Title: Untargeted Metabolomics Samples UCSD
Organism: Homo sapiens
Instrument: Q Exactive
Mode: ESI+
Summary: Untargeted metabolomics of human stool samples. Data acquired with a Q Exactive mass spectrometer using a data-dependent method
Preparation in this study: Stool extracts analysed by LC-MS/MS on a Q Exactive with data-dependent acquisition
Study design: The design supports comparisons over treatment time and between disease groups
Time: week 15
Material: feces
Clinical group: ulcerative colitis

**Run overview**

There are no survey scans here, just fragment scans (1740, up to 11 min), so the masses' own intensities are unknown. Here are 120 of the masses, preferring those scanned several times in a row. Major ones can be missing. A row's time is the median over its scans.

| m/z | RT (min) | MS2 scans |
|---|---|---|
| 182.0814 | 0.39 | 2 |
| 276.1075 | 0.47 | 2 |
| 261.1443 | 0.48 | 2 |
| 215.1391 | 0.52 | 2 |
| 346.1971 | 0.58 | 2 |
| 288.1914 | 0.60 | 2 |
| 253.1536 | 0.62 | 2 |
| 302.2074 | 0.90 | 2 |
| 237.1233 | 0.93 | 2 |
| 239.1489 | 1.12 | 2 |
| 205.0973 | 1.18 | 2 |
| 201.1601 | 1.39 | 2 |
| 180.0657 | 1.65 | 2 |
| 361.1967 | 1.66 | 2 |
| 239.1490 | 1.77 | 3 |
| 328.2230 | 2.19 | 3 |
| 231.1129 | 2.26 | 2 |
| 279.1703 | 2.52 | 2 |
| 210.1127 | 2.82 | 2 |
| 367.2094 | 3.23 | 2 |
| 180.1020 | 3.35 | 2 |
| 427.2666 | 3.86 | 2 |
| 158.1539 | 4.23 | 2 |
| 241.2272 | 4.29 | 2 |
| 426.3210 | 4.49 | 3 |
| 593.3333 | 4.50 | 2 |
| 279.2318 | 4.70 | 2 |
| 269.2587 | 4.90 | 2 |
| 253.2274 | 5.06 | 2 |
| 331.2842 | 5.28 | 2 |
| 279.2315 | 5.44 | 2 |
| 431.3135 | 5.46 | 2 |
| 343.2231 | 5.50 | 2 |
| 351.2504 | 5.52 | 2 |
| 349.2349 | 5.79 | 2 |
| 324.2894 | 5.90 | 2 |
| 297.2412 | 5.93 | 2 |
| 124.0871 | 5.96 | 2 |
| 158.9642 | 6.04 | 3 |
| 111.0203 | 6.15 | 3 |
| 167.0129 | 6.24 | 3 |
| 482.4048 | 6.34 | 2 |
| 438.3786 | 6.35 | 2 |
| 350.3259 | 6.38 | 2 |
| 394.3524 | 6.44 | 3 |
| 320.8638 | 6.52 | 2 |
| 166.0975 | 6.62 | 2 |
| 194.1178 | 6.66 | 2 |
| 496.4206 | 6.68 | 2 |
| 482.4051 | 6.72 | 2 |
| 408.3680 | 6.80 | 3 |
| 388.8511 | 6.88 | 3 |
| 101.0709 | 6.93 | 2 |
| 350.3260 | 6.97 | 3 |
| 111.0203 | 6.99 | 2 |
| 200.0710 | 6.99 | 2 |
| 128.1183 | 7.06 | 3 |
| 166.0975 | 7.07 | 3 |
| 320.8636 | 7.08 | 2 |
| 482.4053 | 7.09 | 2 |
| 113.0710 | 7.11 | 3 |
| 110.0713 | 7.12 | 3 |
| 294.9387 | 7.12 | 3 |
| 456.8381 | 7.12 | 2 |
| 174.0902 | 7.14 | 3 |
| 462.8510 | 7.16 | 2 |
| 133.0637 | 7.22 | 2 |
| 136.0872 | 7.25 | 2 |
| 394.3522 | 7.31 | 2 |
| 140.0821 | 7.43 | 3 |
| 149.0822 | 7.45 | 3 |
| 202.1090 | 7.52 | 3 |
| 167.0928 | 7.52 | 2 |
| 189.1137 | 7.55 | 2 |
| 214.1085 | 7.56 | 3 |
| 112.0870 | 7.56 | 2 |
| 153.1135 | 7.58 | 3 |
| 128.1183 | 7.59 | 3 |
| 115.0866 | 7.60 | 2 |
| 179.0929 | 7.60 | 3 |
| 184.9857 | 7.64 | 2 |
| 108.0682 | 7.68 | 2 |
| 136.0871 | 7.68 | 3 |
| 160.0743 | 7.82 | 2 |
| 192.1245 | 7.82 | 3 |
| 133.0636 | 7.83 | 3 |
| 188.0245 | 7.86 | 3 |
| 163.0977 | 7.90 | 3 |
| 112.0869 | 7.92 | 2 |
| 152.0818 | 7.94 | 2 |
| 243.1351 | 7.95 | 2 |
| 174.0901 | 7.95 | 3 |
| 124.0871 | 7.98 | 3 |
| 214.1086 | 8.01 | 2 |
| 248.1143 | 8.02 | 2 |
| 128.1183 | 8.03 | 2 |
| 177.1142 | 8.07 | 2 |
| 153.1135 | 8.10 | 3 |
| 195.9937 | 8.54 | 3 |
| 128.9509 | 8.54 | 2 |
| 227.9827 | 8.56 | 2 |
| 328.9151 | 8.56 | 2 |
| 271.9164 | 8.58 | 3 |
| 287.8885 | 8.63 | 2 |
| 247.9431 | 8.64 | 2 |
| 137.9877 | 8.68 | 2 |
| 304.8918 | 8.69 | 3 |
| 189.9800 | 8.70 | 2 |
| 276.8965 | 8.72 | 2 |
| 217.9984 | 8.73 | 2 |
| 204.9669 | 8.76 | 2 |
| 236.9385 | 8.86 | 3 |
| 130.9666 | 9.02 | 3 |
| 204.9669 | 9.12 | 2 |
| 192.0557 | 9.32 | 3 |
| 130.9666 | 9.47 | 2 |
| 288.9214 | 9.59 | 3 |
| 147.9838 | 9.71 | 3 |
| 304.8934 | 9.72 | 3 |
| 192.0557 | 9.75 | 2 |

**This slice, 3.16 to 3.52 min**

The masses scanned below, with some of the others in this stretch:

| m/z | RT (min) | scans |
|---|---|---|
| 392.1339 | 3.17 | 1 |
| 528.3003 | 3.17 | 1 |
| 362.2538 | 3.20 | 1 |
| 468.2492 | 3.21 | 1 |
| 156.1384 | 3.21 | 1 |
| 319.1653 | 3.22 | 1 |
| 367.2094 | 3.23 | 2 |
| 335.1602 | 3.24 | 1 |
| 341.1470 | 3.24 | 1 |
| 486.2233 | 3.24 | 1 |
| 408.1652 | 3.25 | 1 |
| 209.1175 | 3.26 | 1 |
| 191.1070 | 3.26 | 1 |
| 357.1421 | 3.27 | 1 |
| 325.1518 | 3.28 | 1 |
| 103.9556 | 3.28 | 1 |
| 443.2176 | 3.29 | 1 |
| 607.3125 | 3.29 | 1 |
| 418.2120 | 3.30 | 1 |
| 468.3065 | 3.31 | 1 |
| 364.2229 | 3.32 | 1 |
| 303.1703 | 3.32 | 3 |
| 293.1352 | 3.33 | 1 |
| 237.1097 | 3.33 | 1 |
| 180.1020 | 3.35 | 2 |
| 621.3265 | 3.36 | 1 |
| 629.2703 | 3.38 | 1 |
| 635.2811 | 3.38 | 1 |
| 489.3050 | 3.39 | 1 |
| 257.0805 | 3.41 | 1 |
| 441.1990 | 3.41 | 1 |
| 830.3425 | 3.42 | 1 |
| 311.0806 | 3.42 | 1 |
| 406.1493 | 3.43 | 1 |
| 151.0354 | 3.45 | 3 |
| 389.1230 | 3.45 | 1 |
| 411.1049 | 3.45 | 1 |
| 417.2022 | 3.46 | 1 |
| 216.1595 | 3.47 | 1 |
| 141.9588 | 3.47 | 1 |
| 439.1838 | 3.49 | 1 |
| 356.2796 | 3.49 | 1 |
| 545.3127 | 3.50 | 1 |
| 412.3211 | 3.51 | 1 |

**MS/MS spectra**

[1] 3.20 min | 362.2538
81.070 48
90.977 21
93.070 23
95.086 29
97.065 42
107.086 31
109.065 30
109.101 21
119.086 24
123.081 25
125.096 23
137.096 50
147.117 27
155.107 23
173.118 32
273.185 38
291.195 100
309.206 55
C18H36NO6+; most likely C18H32O6 as [M+NH4]+. No structure assigned.
Peaks:
- 81.070 = C6H9+
- 93.070 = C7H9+
- 95.086 = C7H11+
- 97.065 = C6H9O+
- 107.086 = C8H11+
- 109.065 = C7H9O+
- 109.101 = C8H13+
- 119.086 = C9H11+
- 123.081 = C8H11O+
- 125.096 = C8H13O+
- 137.096 = C9H13O+
- 147.117 = C11H15+
- 155.107 = C9H15O2+
- 173.118 = C9H17O3+ loss of C9H19NO3
- 273.185 = C18H25O2+
- 291.195 = C18H27O3+
- 309.206 = C18H29O4+ loss of 2 H2O + NH3
Structure candidates for C18H32O6 [M+NH4]+, most likely first:
- delta14-10-PhytoF, CCC(O)C=CC1OC(C(O)CCCCCCCC(=O)O)CC1O: 13%
- delta14-9-PhytoF, CCC(O)C=CC(O)C1CC(O)C(CCCCCCCC(=O)O)O1: 9%
- delta10-13-PhytoF, CCC1OC(C(O)C=CC(O)CCCCCCCC(=O)O)CC1O: 4%
- FA 18:2+4O, CCC(O)C1CC(O)C(C=CC(O)CCCCCCCC(=O)O)O1: 4%
- not listed: 70%

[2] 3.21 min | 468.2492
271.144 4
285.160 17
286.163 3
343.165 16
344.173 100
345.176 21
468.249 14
Tentative formulas, best first: C26H34N3O5+, score 0.68. Top candidate: [M+H]+ of C26H33N3O5. Assuming C26H34N3O5+: peaks explained: 343.165 C19H23N2O4+, 285.160 C17H21N2O2+.

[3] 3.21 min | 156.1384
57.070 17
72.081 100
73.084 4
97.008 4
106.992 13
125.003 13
C9H18NO+; most likely C9H17NO as [M+H]+. No structure assigned.
Peaks:
- 57.070 = C4H9+ loss of C5H9NO
- 72.081 = C4H10N+ loss of C5H8O

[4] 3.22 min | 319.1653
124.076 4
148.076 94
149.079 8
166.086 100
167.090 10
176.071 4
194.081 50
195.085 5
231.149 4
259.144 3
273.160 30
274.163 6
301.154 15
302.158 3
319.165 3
C17H23N2O4+; most likely C17H22N2O4 as [M+H]+. No structure assigned.
Peaks:
- 124.076 = C7H10NO+ loss of C10H13NO3
- 148.076 = C9H10NO+ loss of C8H13NO3
- 166.086 = C9H12NO2+ loss of C8H11NO2
- 194.081 = C10H12NO3+ loss of C7H11NO
- 273.160 = C16H21N2O2+ loss of CH2O2
- 301.154 = C17H21N2O3+ loss of H2O
- 319.165 = C17H23N2O4+ precursor

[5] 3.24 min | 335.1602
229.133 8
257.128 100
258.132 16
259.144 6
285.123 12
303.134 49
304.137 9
C17H23N2O5+; most likely C17H22N2O5 as [M+H]+. No structure assigned.
Peaks:
- 229.133 = C14H17N2O+ loss of C3H6O4
- 257.128 = C15H17N2O2+ loss of C2H6O3
- 259.144 = C15H19N2O2+ loss of C2H4O3
- 285.123 = C16H17N2O3+
- 303.134 = C16H19N2O4+ loss of CH4O

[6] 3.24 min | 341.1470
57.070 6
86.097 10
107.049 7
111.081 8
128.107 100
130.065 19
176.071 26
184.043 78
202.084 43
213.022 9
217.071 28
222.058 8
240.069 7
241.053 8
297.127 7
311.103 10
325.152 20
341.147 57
Elutes with scan 4, and together they fit one molecule, C17H22N2O4, as [M+H]+ there and [M+Na]+ here. So this ion is probably C17H22N2NaO4+.
Peaks:
- 57.070 = C4H9+
- 86.097 = C5H12N+
- 107.049 = C7H7O+
- 111.081 = C7H11O+
- 128.107 = C7H14NO+
- 130.065 = C9H8N+
- 176.071 = C10H10NO2+ loss of C7H12NNaO2
- 202.084 = C10H13NNaO2+ loss of C7H9NO2
- 217.071 = C10H12NNaO3+•
- 341.147 = C17H22N2NaO4+ precursor
Structure candidates for C17H22N2O4 [M+Na]+, most likely first:
- O=C(C=Cc1ccc2c(c1)OCO2)NCCCN1CCOCC1: 19%
- not listed: 81%

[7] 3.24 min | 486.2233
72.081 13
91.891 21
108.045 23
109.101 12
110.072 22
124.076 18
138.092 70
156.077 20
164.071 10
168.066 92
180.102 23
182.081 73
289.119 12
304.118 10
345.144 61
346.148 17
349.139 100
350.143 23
Low-mass fragments fit 168.066 C8H10NO3+, 156.077 C6H10N3O2+, 138.092 C8H12NO+, 124.076 C7H10NO+, 110.072 C5H8N3+, 109.101 C8H13+, 108.045 C6H6NO+, 72.081 C4H10N+. Tentative formulas, best first: C25H32N3O7+, score 0.49.

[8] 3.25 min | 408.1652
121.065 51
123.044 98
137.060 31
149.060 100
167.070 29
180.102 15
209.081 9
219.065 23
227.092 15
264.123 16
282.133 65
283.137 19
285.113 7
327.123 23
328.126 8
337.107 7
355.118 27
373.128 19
The ion is C20H26NO8+.
Peaks:
- 121.065 = C8H9O+
- 123.044 = C7H7O2+
- 137.060 = C8H9O2+
- 149.060 = C9H9O2+
- 167.070 = C9H11O3+
- 180.102 = C10H14NO2+
- 209.081 = C11H13O4+ loss of C9H13NO4
- 219.065 = C12H11O4+ loss of C8H15NO4
- 227.092 = C11H15O5+ loss of C9H11NO3
- 264.123 = C14H18NO4+ loss of C6H8O4
- 282.133 = C14H20NO5+ loss of C6H6O3
- 285.113 = C17H17O4+ loss of C3H9NO4
- 327.123 = C19H19O5+
- 337.107 = C20H17O5+
- 355.118 = C20H19O6+ loss of 2 H2O + NH3
- 373.128 = C20H21O7+ loss of H2O + NH3

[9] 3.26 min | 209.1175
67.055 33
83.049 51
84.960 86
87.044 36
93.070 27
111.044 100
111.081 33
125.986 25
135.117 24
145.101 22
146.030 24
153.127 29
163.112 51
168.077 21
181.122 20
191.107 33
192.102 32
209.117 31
The ion is C12H17O3+.
Peaks:
- 67.055 = C5H7+ loss of C7H10O3
- 83.049 = C5H7O+ loss of C7H10O2
- 87.044 = C4H7O2+ loss of C8H10O
- 93.070 = C7H9+ loss of C5H8O3
- 111.044 = C6H7O2+ loss of C6H10O
- 111.081 = C7H11O+ loss of C5H6O2
- 135.117 = C10H15+ loss of C2H2O3
- 145.101 = C11H13+ loss of CH2O2 + H2O
- 153.127 = C10H17O+ loss of C2O2
- 163.112 = C11H15O+ loss of CH2O2
- 181.122 = C11H17O2+ loss of CO
- 191.107 = C12H15O2+ loss of H2O
- 209.117 = C12H17O3+ precursor

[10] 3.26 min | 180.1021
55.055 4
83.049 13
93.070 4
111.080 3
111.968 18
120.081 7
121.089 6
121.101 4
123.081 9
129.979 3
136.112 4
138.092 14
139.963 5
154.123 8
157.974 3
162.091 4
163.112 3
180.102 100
Best ion formula, uncertain: C10H14NO2+.
Peaks:
- 55.055 = C4H7+ loss of C6H7NO2
- 83.049 = C5H7O+ loss of C5H7NO
- 93.070 = C7H9+ loss of C3H5NO2
- 111.080 = C7H11O+ loss of C3H3NO
- 120.081 = C8H10N+ loss of C2H4O2
- 121.089 = C8H11N+•
- 121.101 = C9H13+ loss of CHNO2
- 123.081 = C8H11O+ loss of C2H3NO
- 136.112 = C9H14N+ loss of CO2
- 138.092 = C8H12NO+ loss of C2H2O
- 162.091 = C10H12NO+ loss of H2O
- 180.102 = C10H14NO2+ precursor

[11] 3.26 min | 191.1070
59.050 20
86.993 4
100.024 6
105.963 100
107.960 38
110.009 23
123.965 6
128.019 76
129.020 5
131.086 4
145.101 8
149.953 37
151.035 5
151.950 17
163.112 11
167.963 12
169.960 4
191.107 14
Best ion formula, uncertain: C12H15O2+. This ion alone may not settle the call. Much of the strong signal is not assigned to this ion.

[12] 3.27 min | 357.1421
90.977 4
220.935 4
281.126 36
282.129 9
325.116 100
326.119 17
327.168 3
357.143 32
Elutes with scan 5, and together they fit one molecule, C17H22N2O5, as [M+H]+ there and [M+Na]+ here. The ion is then C17H22N2NaO5+.
Peaks:
- 281.126 = C15H18N2NaO2+ loss of C2H4O3
- 325.116 = C16H18N2NaO4+ loss of CH4O
- 357.143 = C17H22N2NaO5+ precursor

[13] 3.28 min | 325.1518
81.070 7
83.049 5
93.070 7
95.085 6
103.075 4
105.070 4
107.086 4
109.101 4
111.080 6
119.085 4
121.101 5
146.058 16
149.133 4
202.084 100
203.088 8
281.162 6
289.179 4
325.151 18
Best ion formula, uncertain: C17H22N2NaO3+. This ion alone may not settle the call.
Peaks:
- 81.070 = C6H9+
- 83.049 = C5H7O+
- 93.070 = C7H9+
- 95.085 = C7H11+
- 107.086 = C8H11+
- 111.080 = C7H11O+
- 121.101 = C9H13+
- 146.058 = C7H9NNaO+ loss of C10H13NO2
- 149.133 = C11H17+ loss of C6H5N2NaO3
- 202.084 = C10H13NNaO2+ loss of C7H9NO
- 281.162 = C16H22N2NaO+ loss of CO2
- 325.151 = C17H22N2NaO3+ precursor

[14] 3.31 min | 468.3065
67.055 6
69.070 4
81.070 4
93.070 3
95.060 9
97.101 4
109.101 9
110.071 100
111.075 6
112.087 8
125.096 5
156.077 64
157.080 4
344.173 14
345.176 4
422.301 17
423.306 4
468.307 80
C24H42N3O6+; most likely C24H41N3O6 as [M+H]+. No structure assigned.
Peaks:
- 67.055 = C5H7+
- 95.060 = C5H7N2+
- 109.101 = C8H13+
- 110.071 = C5H8N3+
- 112.087 = C5H10N3+
- 125.096 = C8H13O+
- 156.077 = C6H10N3O2+
- 422.301 = C23H40N3O4+ loss of CH2O2
- 468.307 = C24H42N3O6+ precursor

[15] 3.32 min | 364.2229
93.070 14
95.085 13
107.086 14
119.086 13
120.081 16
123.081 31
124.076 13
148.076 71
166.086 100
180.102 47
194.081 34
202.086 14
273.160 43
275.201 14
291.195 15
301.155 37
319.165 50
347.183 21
Best ion formula, uncertain: C19H30N3O4+.
Peaks:
- 93.070 = C7H9+
- 95.085 = C7H11+
- 107.086 = C8H11+
- 119.086 = C9H11+
- 120.081 = C8H10N+
- 123.081 = C8H11O+
- 124.076 = C7H10NO+
- 148.076 = C9H10NO+
- 166.086 = C9H12NO2+ loss of C10H18N2O2
- 180.102 = C10H14NO2+ loss of C9H16N2O2
- 194.081 = C10H12NO3+ loss of C9H18N2O
- 202.086 = C12H12NO2+ loss of C7H18N2O2
- 273.160 = C16H21N2O2+ loss of C3H9NO2
- 275.201 = C18H27O2+ loss of CH3N3O2
- 291.195 = C18H27O3+ loss of CH3N3O
- 301.155 = C17H21N2O3+
- 319.165 = C17H23N2O4+ loss of C2H7N

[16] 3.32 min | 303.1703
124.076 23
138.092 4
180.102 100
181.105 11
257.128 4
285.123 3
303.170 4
Best ion formula, uncertain: C17H23N2O3+.
Peaks:
- 124.076 = C7H10NO+ loss of C10H13NO2
- 180.102 = C10H14NO2+ loss of C7H9NO
- 303.170 = C17H23N2O3+ precursor

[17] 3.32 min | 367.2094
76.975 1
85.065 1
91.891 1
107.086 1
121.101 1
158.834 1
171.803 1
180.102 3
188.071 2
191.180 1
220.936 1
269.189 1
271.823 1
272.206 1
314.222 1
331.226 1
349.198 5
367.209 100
Elutes with scan 1, and the two masses fit one molecule, C18H32O6, as [M+NH4]+ there and [M+Na]+ here. Going by this scan only: Neutral losses: H2O to 349.198. Low-mass fragments fit 121.101 C9H13+, 107.086 C8H11+, 85.065 C5H9O+.

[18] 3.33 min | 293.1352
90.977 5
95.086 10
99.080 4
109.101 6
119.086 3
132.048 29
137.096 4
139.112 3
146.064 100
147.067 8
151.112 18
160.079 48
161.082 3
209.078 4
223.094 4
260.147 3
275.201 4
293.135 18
Tentative formulas, best first: C12H25N2O2S2+, score 0.85. Top candidate: [M+H]+ of C12H24N2O2S2. Assuming C12H25N2O2S2+: assigned ions: 160.079 C7H14NOS+, 151.112 C10H15O+, 146.064 C6H12NOS+, 132.048 C5H10NOS+, 109.101 C8H13+, 95.086 C7H11+.

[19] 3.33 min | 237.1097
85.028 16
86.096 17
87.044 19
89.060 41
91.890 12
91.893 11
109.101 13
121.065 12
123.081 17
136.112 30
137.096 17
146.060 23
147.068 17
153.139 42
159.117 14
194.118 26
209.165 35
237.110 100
Low-mass fragments fit 137.096 C9H13O+, 123.081 C8H11O+, 109.101 C8H13+, 89.060 C4H9O2+, 87.044 C4H7O2+, 86.096 C5H12N+, 85.028 C4H5O2+.

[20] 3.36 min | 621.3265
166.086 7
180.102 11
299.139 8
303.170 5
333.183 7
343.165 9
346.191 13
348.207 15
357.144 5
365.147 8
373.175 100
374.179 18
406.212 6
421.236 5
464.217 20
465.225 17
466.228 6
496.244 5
Best ion formula, uncertain: C34H45N4O7+.
Peaks:
- 166.086 = C9H12NO2+
- 180.102 = C10H14NO2+
- 299.139 = C17H19N2O3+
- 303.170 = C17H23N2O3+
- 343.165 = C19H23N2O4+
- 346.191 = C22H24N3O+
- 348.207 = C22H26N3O+
- 357.144 = C19H21N2O5+
- 373.175 = C20H25N2O5+
- 406.212 = C24H28N3O3+
- 464.217 = C26H30N3O5+ loss of C8H15NO2
- 465.225 = C26H31N3O5+•
- 496.244 = C27H34N3O6+ loss of C7H11NO

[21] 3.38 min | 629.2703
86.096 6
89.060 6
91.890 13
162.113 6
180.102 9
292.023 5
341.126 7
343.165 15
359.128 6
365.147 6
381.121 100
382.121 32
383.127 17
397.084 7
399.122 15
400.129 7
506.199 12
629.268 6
Low-mass fragments fit 162.113 C7H16NO3+, 89.060 C4H9O2+, 86.096 C5H12N+.

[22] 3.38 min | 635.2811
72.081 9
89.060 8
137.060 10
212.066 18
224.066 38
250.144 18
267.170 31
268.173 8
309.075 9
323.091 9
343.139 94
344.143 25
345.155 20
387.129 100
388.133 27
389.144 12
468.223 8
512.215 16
Low-mass fragments fit 137.060 C8H9O2+, 89.060 C4H9O2+, 72.081 C4H10N+.

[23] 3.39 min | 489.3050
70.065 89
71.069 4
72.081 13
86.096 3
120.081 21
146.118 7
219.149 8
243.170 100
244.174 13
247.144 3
The ion is C26H41N4O5+. Class: Polypeptides.
Peaks:
- 70.065 = C4H8N+
- 72.081 = C4H10N+
- 120.081 = C8H10N+
- 146.118 = C7H16NO2+
- 219.149 = C13H19N2O+
- 243.170 = C12H23N2O3+

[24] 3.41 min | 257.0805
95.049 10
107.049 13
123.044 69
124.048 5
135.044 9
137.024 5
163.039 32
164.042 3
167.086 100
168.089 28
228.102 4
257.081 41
Level 4: C15H12O4 | [M+H]+.
Peaks:
- 95.049 = C6H7O+ loss of C9H6O3
- 107.049 = C7H7O+ loss of C8H6O3
- 123.044 = C7H7O2+ loss of C8H6O2
- 135.044 = C8H7O2+ loss of C7H6O2
- 137.024 = C7H5O3+ loss of C8H8O
- 163.039 = C9H7O3+ loss of C6H6O
- 167.086 = C13H11+ loss of C2H2O4
- 257.081 = C15H13O4+ precursor

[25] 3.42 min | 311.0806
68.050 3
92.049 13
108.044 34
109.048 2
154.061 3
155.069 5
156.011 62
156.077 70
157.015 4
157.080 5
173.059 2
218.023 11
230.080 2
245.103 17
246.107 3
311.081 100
Level 2: Sulfadimethoxine | C12H14N4O4S | [M+H]+ | O(C)c1cc(NS(=O)(=O)c2ccc(N)cc2)nc(OC)n1 Alternative with the same formula: Sulfadoxine (COc1ncnc(NS(=O)(=O)c2ccc(N)cc2)c1OC).
Peaks:
- 92.049 = C6H6N+
- 108.044 = C6H6NO+
- 154.061 = C6H8N3O2+ loss of C6H7NO2S
- 156.011 = C6H6NO2S+ loss of C6H9N3O2
- 156.077 = C6H10N3O2+ loss of C6H5NO2S
- 218.023 = C6H8N3O4S+ loss of C6H7N
- 245.103 = C12H13N4O2+ loss of H2O2S
- 311.081 = C12H15N4O4S+ precursor

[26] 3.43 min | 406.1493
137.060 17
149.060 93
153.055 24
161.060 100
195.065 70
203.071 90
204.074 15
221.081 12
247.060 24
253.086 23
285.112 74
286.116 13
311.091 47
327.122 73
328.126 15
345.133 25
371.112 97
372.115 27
The ion is C20H24NO8+.
Peaks:
- 137.060 = C8H9O2+
- 149.060 = C9H9O2+
- 153.055 = C8H9O3+
- 161.060 = C10H9O2+
- 195.065 = C10H11O4+
- 203.071 = C12H11O3+
- 221.081 = C12H13O4+ loss of C8H11NO4
- 247.060 = C13H11O5+ loss of C7H13NO3
- 253.086 = C16H13O3+ loss of C4H11NO5
- 285.112 = C17H17O4+ loss of C3H7NO4
- 311.091 = C18H15O5+
- 327.122 = C19H19O5+ loss of CH5NO3
- 345.133 = C19H21O6+ loss of CH3NO2
- 371.112 = C20H19O7+ loss of H2O + NH3

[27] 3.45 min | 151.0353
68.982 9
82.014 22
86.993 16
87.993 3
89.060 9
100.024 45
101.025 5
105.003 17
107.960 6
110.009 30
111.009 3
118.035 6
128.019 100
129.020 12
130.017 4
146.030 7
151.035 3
Likely magnesium adduct ion: MgC5H7N2O2+.

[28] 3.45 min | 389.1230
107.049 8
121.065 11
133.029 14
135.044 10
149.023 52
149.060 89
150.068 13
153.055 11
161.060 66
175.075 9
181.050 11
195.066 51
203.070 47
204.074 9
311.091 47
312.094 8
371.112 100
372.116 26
The ion is C20H21O8+.
Peaks:
- 107.049 = C7H7O+
- 121.065 = C8H9O+
- 133.029 = C8H5O2+
- 135.044 = C8H7O2+
- 149.023 = C8H5O3+
- 149.060 = C9H9O2+
- 150.068 = C9H10O2+•
- 153.055 = C8H9O3+
- 161.060 = C10H9O2+
- 175.075 = C11H11O2+
- 181.050 = C9H9O4+
- 195.066 = C10H11O4+ loss of C10H10O4
- 203.070 = C12H11O3+ loss of C8H10O5
- 311.091 = C18H15O5+ loss of C2H6O3
- 371.112 = C20H19O7+ loss of H2O

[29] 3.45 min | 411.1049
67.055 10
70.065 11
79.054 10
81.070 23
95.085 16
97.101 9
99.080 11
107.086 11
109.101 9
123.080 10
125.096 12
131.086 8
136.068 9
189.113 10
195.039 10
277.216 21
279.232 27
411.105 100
Low-mass fragments fit 131.086 C10H11+, 125.096 C8H13O+, 123.080 C8H11O+, 109.101 C8H13+, 107.086 C8H11+, 99.080 C6H11O+, 97.101 C7H13+, 95.085 C7H11+, 81.070 C6H9+, 79.054 C6H7+, 70.065 C4H8N+, 67.055 C5H7+.

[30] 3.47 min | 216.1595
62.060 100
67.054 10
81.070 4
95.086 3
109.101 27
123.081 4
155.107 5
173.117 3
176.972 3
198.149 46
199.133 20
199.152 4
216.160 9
The ion is C11H22NO3+.
Peaks:
- 62.060 = C2H8NO+ loss of C9H14O2
- 67.054 = C5H7+ loss of C6H15NO3
- 109.101 = C8H13+ loss of C3H9NO3
- 123.081 = C8H11O+
- 155.107 = C9H15O2+ loss of C2H7NO
- 198.149 = C11H20NO2+ loss of H2O
- 199.133 = C11H19O3+ loss of NH3
- 216.160 = C11H22NO3+ precursor

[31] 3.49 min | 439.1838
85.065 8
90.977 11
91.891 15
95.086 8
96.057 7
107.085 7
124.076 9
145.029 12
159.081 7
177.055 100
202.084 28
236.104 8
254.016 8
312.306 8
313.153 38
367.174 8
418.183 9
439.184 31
Low-mass fragments fit 124.076 C7H10NO+, 107.085 C8H11+, 95.086 C7H11+, 85.065 C5H9O+.

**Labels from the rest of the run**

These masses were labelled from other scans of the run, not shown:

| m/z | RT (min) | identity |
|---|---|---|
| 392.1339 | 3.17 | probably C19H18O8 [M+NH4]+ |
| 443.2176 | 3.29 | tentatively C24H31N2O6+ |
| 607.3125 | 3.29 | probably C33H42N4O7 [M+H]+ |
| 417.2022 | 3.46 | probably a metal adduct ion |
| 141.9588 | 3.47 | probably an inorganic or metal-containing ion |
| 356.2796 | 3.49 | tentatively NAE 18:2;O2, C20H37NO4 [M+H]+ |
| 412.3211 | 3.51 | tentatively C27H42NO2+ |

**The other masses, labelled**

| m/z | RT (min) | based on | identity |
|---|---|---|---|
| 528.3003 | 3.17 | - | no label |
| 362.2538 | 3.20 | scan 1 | probably C18H32O6 [M+NH4]+ |
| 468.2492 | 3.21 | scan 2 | no label |
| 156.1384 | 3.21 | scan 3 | probably C9H17NO [M+H]+ |
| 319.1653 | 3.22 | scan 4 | probably C17H22N2O4 [M+H]+ |
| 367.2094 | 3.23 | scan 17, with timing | probably [M+Na]+ of the molecule that gives 362.2538 (C18H32O6) |
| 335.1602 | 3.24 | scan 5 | probably C17H22N2O5 [M+H]+ |
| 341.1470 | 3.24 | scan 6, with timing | probably [M+Na]+ of the molecule that gives 319.1653 (C17H22N2O4) |
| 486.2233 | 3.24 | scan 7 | no label |
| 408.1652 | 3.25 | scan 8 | C20H26NO8+ |
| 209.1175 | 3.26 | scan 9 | C12H17O3+ |
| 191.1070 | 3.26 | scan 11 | tentatively C12H15O2+ (the spectrum may be mixed) |
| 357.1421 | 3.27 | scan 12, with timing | probably [M+Na]+ of the molecule that gives 335.1602 (C17H22N2O5) |
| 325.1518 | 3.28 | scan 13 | tentatively C17H22N2NaO3+ |
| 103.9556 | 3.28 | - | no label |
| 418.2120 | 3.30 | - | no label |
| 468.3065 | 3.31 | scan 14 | probably C24H41N3O6 [M+H]+ |
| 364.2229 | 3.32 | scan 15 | tentatively C19H30N3O4+ |
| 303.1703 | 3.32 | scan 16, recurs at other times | tentatively C17H23N2O3+ (perhaps background, or a peak's tail) |
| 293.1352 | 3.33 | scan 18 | no label |
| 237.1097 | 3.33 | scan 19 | no label |
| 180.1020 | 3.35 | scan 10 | tentatively C10H14NO2+ |
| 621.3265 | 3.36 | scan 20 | tentatively C34H45N4O7+ |
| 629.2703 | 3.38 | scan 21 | no label |
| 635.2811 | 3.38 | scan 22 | no label |
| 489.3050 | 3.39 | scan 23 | C26H41N4O5+ |
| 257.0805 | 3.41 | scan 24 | probably C15H12O4 [M+H]+ |
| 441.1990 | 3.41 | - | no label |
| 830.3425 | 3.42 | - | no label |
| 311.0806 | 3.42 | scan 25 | putatively Sulfadimethoxine or an isomer, C12H14N4O4S [M+H]+, often an added standard |
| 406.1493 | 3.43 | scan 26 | C20H24NO8+ |
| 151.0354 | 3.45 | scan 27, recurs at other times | probably a magnesium adduct ion (perhaps background, or a peak's tail) |
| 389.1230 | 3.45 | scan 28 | C20H21O8+ |
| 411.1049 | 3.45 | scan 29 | no label |
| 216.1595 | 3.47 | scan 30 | C11H22NO3+ |
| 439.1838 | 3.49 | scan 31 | no label |
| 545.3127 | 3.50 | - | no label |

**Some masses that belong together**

- At 3.20 min, 2 masses probably come from one molecule, C18H32O6: 362.2538 [M+NH4]+ and 367.2094 [M+Na]+.
- At 3.22 min, 2 masses probably come from one molecule, C17H22N2O4: 319.1653 [M+H]+ and 341.1470 [M+Na]+.
- At 3.24 min, 2 masses probably come from one molecule, C17H22N2O5: 335.1602 [M+H]+ and 357.1421 [M+Na]+.